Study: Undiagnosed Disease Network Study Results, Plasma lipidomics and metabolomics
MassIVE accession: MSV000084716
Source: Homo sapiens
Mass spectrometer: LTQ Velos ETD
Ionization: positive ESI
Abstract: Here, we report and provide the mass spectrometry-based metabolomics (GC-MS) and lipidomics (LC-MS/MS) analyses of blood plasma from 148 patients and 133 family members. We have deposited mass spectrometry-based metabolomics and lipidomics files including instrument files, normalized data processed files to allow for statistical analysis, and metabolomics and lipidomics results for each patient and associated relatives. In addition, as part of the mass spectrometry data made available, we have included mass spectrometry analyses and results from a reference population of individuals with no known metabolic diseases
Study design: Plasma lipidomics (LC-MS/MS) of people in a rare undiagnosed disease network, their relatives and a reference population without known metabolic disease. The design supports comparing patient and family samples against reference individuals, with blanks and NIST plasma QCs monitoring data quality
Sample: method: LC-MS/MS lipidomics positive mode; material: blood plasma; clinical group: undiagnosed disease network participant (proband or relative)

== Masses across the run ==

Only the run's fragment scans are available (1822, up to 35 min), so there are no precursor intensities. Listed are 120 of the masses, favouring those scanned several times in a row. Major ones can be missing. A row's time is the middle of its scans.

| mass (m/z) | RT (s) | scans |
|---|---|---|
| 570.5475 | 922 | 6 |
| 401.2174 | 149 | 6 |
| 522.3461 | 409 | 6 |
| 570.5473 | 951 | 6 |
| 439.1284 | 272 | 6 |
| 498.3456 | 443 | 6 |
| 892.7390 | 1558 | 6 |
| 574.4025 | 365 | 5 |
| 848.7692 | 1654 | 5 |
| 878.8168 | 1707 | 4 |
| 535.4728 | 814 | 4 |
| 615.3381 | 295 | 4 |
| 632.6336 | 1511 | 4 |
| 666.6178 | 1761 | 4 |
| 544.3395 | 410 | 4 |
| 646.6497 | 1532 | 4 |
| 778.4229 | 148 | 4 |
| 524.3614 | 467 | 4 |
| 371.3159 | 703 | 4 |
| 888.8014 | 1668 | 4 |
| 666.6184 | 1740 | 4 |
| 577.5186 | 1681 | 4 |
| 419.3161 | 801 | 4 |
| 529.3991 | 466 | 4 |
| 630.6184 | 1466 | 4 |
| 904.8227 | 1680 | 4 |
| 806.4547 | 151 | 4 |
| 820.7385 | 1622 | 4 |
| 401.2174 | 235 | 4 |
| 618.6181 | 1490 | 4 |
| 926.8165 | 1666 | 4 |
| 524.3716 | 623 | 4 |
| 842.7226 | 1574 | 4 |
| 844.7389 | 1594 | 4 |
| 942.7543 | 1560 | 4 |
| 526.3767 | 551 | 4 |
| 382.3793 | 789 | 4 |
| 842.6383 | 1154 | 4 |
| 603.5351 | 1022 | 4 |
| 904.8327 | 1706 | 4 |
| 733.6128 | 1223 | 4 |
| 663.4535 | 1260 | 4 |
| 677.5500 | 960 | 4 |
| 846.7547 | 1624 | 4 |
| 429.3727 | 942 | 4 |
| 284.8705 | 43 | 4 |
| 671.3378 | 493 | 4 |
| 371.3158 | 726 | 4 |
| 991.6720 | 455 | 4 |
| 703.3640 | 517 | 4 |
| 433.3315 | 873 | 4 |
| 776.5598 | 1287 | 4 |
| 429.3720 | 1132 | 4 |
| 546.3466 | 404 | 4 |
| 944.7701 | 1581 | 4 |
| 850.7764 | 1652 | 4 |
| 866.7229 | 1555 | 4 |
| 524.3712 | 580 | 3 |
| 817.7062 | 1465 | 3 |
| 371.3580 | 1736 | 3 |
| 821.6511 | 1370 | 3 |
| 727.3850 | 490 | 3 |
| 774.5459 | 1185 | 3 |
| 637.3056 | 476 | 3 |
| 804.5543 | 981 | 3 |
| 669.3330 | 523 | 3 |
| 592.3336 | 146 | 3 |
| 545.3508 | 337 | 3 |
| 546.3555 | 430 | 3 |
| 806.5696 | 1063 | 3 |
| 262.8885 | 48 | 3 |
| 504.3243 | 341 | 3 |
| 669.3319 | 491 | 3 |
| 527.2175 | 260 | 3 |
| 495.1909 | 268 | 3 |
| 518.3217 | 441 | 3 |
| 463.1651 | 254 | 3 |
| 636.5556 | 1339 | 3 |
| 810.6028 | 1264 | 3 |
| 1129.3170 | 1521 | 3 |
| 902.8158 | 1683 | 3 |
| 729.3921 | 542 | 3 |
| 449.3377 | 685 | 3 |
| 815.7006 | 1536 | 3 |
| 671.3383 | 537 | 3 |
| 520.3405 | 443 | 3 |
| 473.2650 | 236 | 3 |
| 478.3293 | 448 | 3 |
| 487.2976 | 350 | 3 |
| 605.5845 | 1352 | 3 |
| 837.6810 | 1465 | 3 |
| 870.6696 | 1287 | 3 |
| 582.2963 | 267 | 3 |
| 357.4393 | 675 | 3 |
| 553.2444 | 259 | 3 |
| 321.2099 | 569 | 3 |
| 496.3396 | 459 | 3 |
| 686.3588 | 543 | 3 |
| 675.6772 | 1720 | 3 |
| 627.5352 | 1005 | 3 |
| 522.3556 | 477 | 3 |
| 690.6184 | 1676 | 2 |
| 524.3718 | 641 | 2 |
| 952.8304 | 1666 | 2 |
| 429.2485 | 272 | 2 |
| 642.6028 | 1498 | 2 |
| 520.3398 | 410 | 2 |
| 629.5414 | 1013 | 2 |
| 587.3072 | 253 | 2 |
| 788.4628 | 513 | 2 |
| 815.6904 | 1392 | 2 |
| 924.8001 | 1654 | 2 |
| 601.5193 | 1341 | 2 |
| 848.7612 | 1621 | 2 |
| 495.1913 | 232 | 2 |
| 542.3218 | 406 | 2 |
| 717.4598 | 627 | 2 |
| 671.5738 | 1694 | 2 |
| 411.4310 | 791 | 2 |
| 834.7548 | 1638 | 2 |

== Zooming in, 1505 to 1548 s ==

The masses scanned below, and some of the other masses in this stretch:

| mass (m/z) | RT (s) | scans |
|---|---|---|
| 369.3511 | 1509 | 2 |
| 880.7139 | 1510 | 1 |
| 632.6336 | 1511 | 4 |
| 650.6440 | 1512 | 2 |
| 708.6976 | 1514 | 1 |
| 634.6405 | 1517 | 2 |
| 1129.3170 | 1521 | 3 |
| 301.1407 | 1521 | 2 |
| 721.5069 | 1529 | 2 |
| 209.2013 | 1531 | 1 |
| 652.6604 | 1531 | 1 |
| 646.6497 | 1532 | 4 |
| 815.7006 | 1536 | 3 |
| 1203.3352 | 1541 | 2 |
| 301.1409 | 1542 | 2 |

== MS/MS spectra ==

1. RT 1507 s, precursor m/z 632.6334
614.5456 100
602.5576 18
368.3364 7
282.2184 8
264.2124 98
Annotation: Ion formula C42H82NO2+; adduct and structure open. This scan alone may not settle the call. Much of the strong signal is not assigned to this ion.

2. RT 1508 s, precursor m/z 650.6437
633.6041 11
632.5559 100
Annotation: Ion formula C42H84NO3+; adduct and structure open. This scan alone may not settle the call. Much of the strong signal is not assigned to this ion.

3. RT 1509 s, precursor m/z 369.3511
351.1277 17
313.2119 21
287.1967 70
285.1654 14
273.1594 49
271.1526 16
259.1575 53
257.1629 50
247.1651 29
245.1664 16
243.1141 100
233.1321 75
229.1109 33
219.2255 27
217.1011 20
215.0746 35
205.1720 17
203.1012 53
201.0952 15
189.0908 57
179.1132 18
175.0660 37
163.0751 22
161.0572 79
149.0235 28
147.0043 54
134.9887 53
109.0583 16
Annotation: Ion formula C27H45+; adduct and structure open. This scan alone may not settle the call. Much of the strong signal is not assigned to this ion.

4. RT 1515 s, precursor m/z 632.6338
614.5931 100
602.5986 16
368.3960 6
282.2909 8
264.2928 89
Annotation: Best ion formula, uncertain: C42H82NO2+. This scan alone may not settle the call. Much of the strong signal is not assigned to this ion.

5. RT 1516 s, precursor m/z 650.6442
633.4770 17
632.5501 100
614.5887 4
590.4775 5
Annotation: Ion formula C42H84NO3+; adduct and structure open. This scan alone may not settle the call. Much of the strong signal is not assigned to this ion.

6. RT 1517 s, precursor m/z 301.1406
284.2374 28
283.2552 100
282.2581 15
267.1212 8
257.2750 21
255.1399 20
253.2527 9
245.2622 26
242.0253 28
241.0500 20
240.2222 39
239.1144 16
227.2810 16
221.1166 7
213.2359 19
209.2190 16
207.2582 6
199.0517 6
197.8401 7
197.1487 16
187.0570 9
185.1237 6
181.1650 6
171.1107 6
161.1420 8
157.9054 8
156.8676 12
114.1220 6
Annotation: Best ion formula, uncertain: C16H22NaO4+. This scan alone may not settle the call. Much of the strong signal is not assigned to this ion.

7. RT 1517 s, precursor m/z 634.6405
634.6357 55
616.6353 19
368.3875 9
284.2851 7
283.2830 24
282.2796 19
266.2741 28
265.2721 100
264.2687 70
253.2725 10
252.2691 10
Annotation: Best ion formula, uncertain: C42H82NO2+. The selected precursor is its M+2 isotope peak.

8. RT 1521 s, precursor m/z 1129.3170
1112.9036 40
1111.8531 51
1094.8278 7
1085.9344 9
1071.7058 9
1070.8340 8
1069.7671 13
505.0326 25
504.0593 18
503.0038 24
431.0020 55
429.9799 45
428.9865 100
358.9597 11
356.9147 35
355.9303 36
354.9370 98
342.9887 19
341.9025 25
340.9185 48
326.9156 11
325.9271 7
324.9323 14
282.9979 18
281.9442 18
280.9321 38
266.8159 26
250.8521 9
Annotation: Reads as siloxane background ion. This scan alone may not settle the call. Confidence 0.93.

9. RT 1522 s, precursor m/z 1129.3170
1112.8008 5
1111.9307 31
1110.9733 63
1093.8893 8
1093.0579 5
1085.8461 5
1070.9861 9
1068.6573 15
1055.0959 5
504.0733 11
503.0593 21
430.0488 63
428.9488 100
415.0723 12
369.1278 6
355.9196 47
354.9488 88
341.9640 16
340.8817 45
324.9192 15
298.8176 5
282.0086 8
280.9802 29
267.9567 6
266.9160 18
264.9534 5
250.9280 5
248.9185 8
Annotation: Reads as siloxane background ion. This scan alone may not settle the call. Confidence 0.93.

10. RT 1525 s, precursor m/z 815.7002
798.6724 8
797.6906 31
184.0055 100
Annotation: Best ion formula, uncertain: C47H96N2O6P+. This scan alone may not settle the call.

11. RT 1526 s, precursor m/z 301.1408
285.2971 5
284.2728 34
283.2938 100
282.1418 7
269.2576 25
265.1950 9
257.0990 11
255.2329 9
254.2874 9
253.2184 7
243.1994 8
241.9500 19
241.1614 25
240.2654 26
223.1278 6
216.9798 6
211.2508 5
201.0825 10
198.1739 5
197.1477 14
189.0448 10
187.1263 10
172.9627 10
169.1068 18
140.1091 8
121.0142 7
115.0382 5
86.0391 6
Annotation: Best ion formula, uncertain: C16H22NaO4+. This scan alone may not settle the call. Much of the strong signal is not assigned to this ion.

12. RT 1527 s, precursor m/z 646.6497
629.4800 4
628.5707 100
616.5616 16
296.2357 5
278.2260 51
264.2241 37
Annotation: Ion formula C43H84NO2+; adduct and structure open. This scan alone may not settle the call. Much of the strong signal is not assigned to this ion.

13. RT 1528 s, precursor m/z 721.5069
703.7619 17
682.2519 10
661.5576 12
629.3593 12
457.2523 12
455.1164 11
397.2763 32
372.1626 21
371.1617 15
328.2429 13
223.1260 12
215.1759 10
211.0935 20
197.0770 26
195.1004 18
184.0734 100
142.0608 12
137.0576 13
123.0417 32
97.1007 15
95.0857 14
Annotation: Low-mass fragments fit 142.0608 C5H8N3O2+, 97.1007 C7H13+, 95.0857 C7H11+.

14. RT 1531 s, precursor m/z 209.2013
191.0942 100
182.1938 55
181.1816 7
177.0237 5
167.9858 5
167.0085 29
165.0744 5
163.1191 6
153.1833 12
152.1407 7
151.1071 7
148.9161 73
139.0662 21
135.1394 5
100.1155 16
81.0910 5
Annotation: Best ion formula, uncertain: C13H25N2+. This spectrum alone may not be enough to confirm it. Much of the strong signal is not assigned to this ion.

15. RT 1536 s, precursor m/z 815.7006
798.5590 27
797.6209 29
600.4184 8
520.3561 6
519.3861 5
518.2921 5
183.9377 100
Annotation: Best ion formula, uncertain: C47H96N2O6P+. This scan alone may not settle the call. Much of the strong signal is not assigned to this ion.

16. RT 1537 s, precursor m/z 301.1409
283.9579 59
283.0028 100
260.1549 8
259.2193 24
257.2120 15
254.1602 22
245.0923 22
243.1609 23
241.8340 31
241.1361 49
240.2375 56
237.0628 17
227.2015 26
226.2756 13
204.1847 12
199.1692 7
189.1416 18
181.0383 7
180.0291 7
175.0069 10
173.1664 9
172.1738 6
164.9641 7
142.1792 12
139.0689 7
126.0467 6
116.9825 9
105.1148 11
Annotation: Best ion formula, uncertain: C16H22NaO4+. This scan alone may not settle the call. Much of the strong signal is not assigned to this ion.

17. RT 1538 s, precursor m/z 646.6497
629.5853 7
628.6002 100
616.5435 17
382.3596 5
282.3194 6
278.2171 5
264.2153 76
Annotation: Ion formula C43H84NO2+; adduct and structure open. This scan alone may not settle the call. Much of the strong signal is not assigned to this ion.

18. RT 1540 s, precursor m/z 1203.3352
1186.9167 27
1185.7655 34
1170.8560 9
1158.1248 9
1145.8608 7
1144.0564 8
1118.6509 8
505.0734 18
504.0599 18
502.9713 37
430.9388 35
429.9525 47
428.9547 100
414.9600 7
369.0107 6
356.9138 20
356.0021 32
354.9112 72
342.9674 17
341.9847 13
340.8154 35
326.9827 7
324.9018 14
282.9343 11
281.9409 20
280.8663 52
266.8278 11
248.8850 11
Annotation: Reads as siloxane background ion. This scan alone may not settle the call. Confidence 0.93.

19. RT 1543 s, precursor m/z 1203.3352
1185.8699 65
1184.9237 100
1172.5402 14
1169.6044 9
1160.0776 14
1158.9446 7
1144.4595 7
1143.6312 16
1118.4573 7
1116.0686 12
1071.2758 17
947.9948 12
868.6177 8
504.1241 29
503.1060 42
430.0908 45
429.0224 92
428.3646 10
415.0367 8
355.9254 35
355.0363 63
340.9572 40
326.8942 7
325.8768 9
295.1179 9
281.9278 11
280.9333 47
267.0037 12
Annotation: Reads as siloxane background ion. This scan alone may not settle the call. Confidence 0.93.

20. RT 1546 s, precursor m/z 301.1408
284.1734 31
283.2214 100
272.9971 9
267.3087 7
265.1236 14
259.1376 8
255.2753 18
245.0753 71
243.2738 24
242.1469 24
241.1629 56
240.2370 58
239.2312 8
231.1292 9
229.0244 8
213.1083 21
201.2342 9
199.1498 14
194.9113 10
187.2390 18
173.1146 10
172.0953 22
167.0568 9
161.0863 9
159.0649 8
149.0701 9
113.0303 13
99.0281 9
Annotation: Best ion formula, uncertain: C16H22NaO4+. Much of the strong signal is not assigned to this ion.

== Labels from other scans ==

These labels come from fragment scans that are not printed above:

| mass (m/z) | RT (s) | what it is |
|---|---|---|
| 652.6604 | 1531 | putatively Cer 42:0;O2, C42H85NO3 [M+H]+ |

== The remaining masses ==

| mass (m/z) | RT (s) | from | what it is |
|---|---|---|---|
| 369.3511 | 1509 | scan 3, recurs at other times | probably C27H45+ (the spectrum may be mixed) (perhaps background, or a peak's tail) |
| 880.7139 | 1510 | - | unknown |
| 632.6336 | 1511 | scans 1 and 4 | probably C42H82NO2+ (the spectrum may be mixed) |
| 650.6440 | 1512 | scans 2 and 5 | probably C42H84NO3+ (the spectrum may be mixed) |
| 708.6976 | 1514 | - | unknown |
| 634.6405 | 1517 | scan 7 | perhaps an isotope peak of C42H82NO2+ |
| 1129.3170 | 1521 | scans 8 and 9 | probably a siloxane background ion |
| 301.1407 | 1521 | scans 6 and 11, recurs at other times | tentatively C16H22NaO4+ (the spectrum may be mixed) (perhaps background, or a peak's tail) |
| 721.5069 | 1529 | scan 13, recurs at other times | unknown (perhaps background, or a peak's tail) |
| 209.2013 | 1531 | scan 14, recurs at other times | tentatively C13H25N2+ (the spectrum may be mixed) (perhaps background, or a peak's tail) |
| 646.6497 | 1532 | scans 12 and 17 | probably C43H84NO2+ (the spectrum may be mixed) |
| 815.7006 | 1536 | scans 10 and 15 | tentatively C47H96N2O6P+ |
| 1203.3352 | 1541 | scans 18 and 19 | probably a siloxane background ion |
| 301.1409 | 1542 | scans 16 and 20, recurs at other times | tentatively C16H22NaO4+ (the spectrum may be mixed) (perhaps background, or a peak's tail) |